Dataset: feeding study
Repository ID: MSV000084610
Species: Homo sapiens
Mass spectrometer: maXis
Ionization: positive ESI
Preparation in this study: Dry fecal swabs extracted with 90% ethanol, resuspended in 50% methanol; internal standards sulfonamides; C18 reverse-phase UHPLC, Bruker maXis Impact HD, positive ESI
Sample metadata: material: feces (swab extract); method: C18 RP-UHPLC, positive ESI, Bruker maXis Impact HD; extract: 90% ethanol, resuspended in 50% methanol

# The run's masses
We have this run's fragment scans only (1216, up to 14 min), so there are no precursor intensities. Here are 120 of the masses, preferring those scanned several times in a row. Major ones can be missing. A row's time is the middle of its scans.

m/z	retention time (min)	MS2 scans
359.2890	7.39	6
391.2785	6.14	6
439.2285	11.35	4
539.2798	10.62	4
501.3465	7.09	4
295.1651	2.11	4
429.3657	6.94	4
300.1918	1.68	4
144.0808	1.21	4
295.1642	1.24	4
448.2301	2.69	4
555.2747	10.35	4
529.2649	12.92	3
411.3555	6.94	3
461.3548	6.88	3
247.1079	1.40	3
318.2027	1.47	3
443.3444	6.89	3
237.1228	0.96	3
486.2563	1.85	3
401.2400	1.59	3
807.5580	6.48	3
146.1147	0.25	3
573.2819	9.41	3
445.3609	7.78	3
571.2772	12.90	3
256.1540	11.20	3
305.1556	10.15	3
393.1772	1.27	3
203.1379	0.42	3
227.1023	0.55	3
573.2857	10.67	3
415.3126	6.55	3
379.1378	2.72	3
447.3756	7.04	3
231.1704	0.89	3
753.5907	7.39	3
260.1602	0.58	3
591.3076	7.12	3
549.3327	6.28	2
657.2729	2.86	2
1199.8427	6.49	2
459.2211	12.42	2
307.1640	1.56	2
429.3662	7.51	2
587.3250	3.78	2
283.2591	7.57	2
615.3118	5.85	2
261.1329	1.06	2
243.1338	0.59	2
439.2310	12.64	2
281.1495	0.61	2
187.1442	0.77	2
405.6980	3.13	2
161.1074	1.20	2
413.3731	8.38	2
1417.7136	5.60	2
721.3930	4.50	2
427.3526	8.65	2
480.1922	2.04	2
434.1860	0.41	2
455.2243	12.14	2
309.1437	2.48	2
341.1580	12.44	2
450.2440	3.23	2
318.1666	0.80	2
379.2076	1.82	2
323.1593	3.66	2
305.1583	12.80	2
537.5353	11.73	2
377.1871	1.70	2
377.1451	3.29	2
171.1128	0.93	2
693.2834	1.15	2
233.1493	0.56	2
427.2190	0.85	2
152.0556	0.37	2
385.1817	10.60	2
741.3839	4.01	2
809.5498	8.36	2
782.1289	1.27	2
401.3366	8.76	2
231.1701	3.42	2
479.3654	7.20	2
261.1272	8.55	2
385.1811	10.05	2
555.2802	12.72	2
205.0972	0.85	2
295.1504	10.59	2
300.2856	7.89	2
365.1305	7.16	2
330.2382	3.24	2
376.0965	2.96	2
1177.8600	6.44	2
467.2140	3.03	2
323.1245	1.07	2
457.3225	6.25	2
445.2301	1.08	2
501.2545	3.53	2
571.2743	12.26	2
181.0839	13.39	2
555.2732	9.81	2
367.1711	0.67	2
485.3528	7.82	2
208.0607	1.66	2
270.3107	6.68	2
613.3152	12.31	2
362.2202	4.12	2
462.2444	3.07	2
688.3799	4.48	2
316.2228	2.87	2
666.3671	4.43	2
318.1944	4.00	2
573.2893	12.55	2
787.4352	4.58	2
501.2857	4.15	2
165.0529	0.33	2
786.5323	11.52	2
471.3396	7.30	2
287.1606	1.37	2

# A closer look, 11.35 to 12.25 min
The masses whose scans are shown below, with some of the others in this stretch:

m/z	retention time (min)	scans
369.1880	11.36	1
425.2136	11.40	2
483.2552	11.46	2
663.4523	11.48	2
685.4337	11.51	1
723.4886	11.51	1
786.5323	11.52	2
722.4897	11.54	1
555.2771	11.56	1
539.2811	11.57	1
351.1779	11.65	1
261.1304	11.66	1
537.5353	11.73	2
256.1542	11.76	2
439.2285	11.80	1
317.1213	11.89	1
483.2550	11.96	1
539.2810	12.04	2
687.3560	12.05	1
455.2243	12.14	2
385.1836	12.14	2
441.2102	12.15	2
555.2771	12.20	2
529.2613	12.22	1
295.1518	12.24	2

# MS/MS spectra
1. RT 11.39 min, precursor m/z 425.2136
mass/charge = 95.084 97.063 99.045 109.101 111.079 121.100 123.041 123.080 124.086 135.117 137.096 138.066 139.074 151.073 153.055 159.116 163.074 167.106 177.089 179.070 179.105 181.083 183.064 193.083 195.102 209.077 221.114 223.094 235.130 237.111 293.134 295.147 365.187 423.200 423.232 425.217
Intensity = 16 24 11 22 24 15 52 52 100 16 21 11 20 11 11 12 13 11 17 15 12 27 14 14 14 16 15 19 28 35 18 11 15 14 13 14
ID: Ion formula probably C20H34NaO8+. This spectrum alone may not be enough to confirm it.
Peak formulas, by exact mass: m/z 95.084 C7H11+; m/z 97.063 C4H10NaO+; m/z 99.045 C5H7O2+; m/z 109.101 C8H13+; m/z 111.079 C5H12NaO+; m/z 123.041 C5H8NaO2+; m/z 123.080 C8H11O+; m/z 135.117 C10H15+; m/z 137.096 C9H13O+; m/z 139.074 C8H11O2+; m/z 151.073 C7H12NaO2+; m/z 153.055 C8H9O3+; m/z 159.116 C12H15+; m/z 163.074 C10H11O2+; m/z 167.106 C10H15O2+; m/z 177.089 C9H14NaO2+; m/z 179.070 C10H11O3+; m/z 181.083 C8H14NaO3+; m/z 193.083 C9H14NaO3+; m/z 195.102 C11H15O3+; m/z 209.077 C9H14NaO4+; m/z 221.114 C11H18NaO3+; m/z 235.130 C12H20NaO3+; m/z 293.134 C14H22NaO5+; m/z 425.217 C20H34NaO8+ (precursor)

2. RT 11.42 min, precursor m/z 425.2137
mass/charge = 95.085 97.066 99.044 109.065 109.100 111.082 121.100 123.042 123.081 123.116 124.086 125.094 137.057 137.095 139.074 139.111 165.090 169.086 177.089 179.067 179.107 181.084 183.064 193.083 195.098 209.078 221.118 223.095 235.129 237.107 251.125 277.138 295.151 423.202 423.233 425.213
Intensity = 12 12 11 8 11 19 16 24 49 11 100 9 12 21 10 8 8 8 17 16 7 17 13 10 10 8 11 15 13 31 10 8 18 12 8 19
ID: Ion formula probably C20H34NaO8+. This spectrum alone may not be enough to confirm it.
Peak formulas, by exact mass: m/z 95.085 C7H11+; m/z 97.066 C6H9O+; m/z 99.044 C5H7O2+; m/z 109.065 C7H9O+; m/z 121.100 C9H13+; m/z 123.042 C5H8NaO2+; m/z 123.081 C8H11O+; m/z 123.116 C9H15+; m/z 125.094 C6H14NaO+; m/z 137.057 C6H10NaO2+; m/z 137.095 C9H13O+; m/z 139.074 C6H12NaO2+; m/z 139.111 C9H15O+; m/z 165.090 C10H13O2+; m/z 169.086 C9H13O3+; m/z 177.089 C9H14NaO2+; m/z 179.067 C8H12NaO3+; m/z 179.107 C11H15O2+; m/z 193.083 C9H14NaO3+; m/z 195.098 C9H16NaO3+; m/z 209.078 C9H14NaO4+; m/z 221.118 C13H17O3+; m/z 235.129 C12H20NaO3+; m/z 251.125 C12H20NaO4+; m/z 425.213 C20H34NaO8+ (precursor)

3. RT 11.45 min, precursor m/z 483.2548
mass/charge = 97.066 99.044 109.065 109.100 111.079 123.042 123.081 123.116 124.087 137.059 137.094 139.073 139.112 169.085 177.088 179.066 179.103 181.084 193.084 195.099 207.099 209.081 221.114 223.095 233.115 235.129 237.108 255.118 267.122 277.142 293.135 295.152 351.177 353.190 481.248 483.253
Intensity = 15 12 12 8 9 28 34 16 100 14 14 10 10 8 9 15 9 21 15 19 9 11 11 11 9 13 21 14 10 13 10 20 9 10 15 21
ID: Fragments with one fitting formula: 97.066 C6H9O+. No confident formula. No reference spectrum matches.

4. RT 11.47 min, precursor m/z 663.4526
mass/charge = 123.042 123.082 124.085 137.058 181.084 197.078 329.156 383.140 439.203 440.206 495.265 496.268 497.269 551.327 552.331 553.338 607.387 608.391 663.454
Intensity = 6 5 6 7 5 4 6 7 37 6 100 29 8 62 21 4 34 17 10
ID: Likely Tris(2,4-di-tert-butylphenyl)phosphate, CC(C)(C)c1ccc(OP(=O)(Oc2ccc(C(C)(C)C)cc2C(C)(C)C)Oc2ccc(C(C)(C)C)cc2C(C)(C)C)c(C(C)(C)C)c1 (C42H63O4P, [M+H]+). Likely class: Organic phosphoric acids and derivatives.
Peak formulas, by exact mass: m/z 123.082 C8H11O+; m/z 383.140 C22H24O4P+; m/z 439.203 C26H32O4P+; m/z 495.265 C30H40O4P+; m/z 551.327 C34H48O4P+; m/z 607.387 C38H56O4P+; m/z 663.454 C42H64O4P+ (precursor)
Ranked candidates for C42H63O4P [M+H]+: Tris(2,4-di-tert-butylphenyl)phosphate, CC(C)(C)c1ccc(OP(=O)(Oc2ccc(C(C)(C)C)cc2C(C)(C)C)Oc2ccc(C(C)(C)C)cc2C(C)(C)C)c(C(C)(C)C)c1: 0.82; none of these: 0.18

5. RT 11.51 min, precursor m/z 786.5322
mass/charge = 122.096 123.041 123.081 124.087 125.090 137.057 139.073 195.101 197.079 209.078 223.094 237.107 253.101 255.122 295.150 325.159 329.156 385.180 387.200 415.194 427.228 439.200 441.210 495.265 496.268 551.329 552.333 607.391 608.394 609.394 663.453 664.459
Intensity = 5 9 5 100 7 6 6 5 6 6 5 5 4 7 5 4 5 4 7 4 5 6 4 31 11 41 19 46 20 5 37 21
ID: Fragments with one fitting formula: 123.081 C8H11O+, 122.096 C8H12N+. No confident formula. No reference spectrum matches.

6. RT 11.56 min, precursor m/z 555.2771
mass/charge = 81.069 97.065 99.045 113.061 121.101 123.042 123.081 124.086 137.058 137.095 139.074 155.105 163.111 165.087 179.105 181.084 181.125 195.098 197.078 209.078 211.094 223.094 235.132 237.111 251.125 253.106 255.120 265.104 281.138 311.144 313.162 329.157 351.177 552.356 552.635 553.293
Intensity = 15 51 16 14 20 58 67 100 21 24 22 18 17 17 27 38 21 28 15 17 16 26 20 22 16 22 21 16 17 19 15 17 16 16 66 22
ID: Fragments with one fitting formula: 113.061 C6H9O2+, 99.045 C5H7O2+. No confident formula. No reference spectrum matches.

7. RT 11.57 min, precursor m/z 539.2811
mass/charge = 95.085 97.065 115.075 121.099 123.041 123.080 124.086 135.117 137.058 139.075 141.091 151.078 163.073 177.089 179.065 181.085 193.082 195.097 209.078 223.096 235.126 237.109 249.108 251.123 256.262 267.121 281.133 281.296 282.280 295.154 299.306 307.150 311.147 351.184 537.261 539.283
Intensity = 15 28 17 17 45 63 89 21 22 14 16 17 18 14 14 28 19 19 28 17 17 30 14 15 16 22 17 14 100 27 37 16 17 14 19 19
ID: Fragments with one fitting formula: 135.117 C10H15+, 95.085 C7H11+. No confident formula. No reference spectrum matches.

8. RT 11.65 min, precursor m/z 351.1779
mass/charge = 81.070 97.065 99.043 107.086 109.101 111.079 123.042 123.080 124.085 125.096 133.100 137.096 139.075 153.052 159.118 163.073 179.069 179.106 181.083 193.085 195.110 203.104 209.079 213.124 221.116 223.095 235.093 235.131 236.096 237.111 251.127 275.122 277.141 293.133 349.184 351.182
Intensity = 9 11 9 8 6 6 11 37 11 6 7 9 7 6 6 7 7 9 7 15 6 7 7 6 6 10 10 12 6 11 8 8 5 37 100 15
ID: Ion formula probably C17H28NaO6+. This spectrum alone may not be enough to confirm it.

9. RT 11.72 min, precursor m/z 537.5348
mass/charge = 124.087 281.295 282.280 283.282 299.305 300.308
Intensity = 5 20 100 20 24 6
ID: [M+H]+ of C34H68N2O2; a weak lead is N-[2-(hexadecanoylamino)ethyl]hexadecanamide, CCCCCCCCCCCCCCCC(=O)NCCNC(=O)CCCCCCCCCCCCCCC or something close to it. Likely class: Fatty Acyls.
Peak formulas, by exact mass: m/z 281.295 C18H37N2+; m/z 282.280 C18H36NO+; m/z 299.305 C18H39N2O+

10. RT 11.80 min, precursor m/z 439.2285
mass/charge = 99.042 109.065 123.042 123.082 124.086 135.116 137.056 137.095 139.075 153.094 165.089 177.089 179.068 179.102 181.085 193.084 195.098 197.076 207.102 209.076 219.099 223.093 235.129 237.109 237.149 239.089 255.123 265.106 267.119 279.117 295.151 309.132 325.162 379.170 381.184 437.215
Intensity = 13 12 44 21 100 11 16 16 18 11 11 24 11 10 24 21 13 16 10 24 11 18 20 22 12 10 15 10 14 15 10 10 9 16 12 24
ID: No confident formula. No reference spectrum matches.

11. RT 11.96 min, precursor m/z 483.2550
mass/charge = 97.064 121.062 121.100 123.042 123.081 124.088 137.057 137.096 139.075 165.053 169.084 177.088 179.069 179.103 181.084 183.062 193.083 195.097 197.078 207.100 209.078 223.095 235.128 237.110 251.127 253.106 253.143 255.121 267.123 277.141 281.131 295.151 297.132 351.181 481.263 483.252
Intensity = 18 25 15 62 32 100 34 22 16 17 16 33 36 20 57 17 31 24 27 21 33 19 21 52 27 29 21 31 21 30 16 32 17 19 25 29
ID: Fragments with one fitting formula: 123.081 C8H11O+. No confident formula. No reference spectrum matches.

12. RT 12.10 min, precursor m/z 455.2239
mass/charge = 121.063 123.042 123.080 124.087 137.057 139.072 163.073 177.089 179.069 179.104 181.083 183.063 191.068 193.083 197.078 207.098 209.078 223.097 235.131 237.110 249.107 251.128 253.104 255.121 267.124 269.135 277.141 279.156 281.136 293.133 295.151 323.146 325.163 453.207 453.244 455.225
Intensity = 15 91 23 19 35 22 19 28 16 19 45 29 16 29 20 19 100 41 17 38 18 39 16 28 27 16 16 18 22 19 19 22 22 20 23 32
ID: Ion formula probably C21H36NaO9+. A better scan would help confirm this.
Peak formulas, by exact mass: m/z 123.042 C5H8NaO2+; m/z 123.080 C8H11O+; m/z 137.057 C6H10NaO2+; m/z 139.072 C6H12NaO2+; m/z 163.073 C8H12NaO2+; m/z 177.089 C9H14NaO2+; m/z 179.069 C8H12NaO3+; m/z 179.104 C9H16NaO2+; m/z 181.083 C8H14NaO3+; m/z 183.063 C7H12NaO4+; m/z 191.068 C9H12NaO3+; m/z 193.083 C9H14NaO3+; m/z 197.078 C8H14NaO4+; m/z 207.098 C10H16NaO3+; m/z 209.078 C9H14NaO4+; m/z 223.097 C12H15O4+; m/z 235.131 C12H20NaO3+; m/z 251.128 C14H19O4+; m/z 253.104 C11H18NaO5+; m/z 267.124 C14H19O5+; m/z 269.135 C12H22NaO5+; m/z 277.141 C14H22NaO4+; m/z 279.156 C14H24NaO4+; m/z 295.151 C14H24NaO5+; m/z 323.146 C15H24NaO6+; m/z 455.225 C21H36NaO9+ (precursor)

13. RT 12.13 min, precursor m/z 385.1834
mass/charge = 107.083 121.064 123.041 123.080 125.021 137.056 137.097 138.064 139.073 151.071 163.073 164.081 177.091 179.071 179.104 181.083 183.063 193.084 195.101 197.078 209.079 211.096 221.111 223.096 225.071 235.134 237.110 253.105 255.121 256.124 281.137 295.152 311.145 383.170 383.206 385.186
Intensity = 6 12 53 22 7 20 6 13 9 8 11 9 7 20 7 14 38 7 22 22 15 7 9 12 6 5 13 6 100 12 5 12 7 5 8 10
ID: Ion formula probably C17H30NaO8+.
Peak formulas, by exact mass: m/z 121.064 C8H9O+; m/z 123.041 C5H8NaO2+; m/z 123.080 C8H11O+; m/z 125.021 C4H6NaO3+; m/z 137.056 C6H10NaO2+; m/z 139.073 C6H12NaO2+; m/z 163.073 C8H12NaO2+; m/z 177.091 C11H13O2+; m/z 179.071 C10H11O3+; m/z 179.104 C9H16NaO2+; m/z 181.083 C8H14NaO3+; m/z 183.063 C7H12NaO4+; m/z 195.101 C11H15O3+; m/z 197.078 C8H14NaO4+; m/z 209.079 C9H14NaO4+; m/z 211.096 C11H15O4+; m/z 235.134 C14H19O3+; m/z 237.110 C11H18NaO4+; m/z 253.105 C11H18NaO5+; m/z 311.145 C14H24NaO6+; m/z 385.186 C17H30NaO8+ (precursor)

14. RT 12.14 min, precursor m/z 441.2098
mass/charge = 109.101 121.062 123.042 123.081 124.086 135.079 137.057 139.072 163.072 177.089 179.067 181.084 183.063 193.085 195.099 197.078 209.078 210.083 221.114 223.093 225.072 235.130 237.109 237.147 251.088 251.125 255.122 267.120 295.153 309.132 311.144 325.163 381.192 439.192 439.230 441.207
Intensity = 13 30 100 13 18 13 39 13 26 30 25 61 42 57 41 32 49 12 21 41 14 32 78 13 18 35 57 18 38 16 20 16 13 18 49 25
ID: Neutral losses: C6H10O4 to 295.153. Fragments with one fitting formula: 123.081 C8H11O+, 109.101 C8H13+. Ranked ion formulas (unconfirmed): C20H34NaO9+, score 0.14. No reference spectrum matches.

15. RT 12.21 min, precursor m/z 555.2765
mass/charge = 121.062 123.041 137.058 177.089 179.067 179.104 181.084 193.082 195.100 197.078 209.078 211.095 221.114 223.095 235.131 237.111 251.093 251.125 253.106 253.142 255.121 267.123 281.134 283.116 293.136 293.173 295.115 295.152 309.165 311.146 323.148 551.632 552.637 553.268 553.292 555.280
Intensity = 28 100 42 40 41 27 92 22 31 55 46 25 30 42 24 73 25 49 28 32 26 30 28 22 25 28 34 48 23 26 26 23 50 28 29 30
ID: Ranked ion formulas (unconfirmed): C26H44NaO11+, score 0.11. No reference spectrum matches.

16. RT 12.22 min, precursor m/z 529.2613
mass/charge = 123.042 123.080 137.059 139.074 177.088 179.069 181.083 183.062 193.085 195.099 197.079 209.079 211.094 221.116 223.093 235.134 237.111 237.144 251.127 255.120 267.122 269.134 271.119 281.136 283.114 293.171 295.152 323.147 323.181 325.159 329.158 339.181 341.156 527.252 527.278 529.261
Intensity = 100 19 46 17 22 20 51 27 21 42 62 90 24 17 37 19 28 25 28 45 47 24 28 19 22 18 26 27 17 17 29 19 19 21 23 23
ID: Ranked ion formulas (unconfirmed): C24H42NaO11+, score 0.13. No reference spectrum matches.

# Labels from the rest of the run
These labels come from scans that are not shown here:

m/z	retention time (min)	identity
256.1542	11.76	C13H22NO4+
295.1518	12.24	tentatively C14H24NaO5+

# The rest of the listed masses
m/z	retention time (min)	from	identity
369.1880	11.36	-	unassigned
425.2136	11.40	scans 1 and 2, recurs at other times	tentatively C20H34NaO8+ (perhaps background, or a peak's tail)
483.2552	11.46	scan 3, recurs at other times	unassigned (perhaps background, or a peak's tail)
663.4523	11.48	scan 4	likely Tris(2,4-di-tert-butylphenyl)phosphate, C42H63O4P [M+H]+, usually a lab contaminant
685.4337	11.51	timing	probably [M+Na]+ of the molecule that gives 663.4523 (likely Tris(2,4-di-tert-butylphenyl)phosphate), usually a lab contaminant
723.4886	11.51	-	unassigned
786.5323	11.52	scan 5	unassigned
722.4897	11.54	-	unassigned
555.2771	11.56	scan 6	unassigned
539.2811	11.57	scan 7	unassigned
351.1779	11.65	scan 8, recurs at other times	tentatively C17H28NaO6+ (perhaps background, or a peak's tail)
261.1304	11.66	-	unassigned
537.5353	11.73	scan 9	tentatively N-[2-(hexadecanoylamino)ethyl]hexadecanamide or an isomer, C34H68N2O2 [M+H]+, usually a lab contaminant
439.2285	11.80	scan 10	unassigned
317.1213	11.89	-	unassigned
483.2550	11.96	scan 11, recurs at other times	unassigned (perhaps background, or a peak's tail)
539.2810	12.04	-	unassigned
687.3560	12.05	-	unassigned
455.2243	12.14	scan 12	tentatively C21H36NaO9+
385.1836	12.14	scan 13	tentatively C17H30NaO8+
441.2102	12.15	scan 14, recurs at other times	unassigned (perhaps background, or a peak's tail)
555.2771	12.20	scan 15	unassigned
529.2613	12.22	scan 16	unassigned

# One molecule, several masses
- At 11.48 min, 2 masses probably come from one molecule, likely Tris(2,4-di-tert-butylphenyl)phosphate (C42H63O4P), usually a lab contaminant: 663.4523 [M+H]+ and 685.4337 [M+Na]+.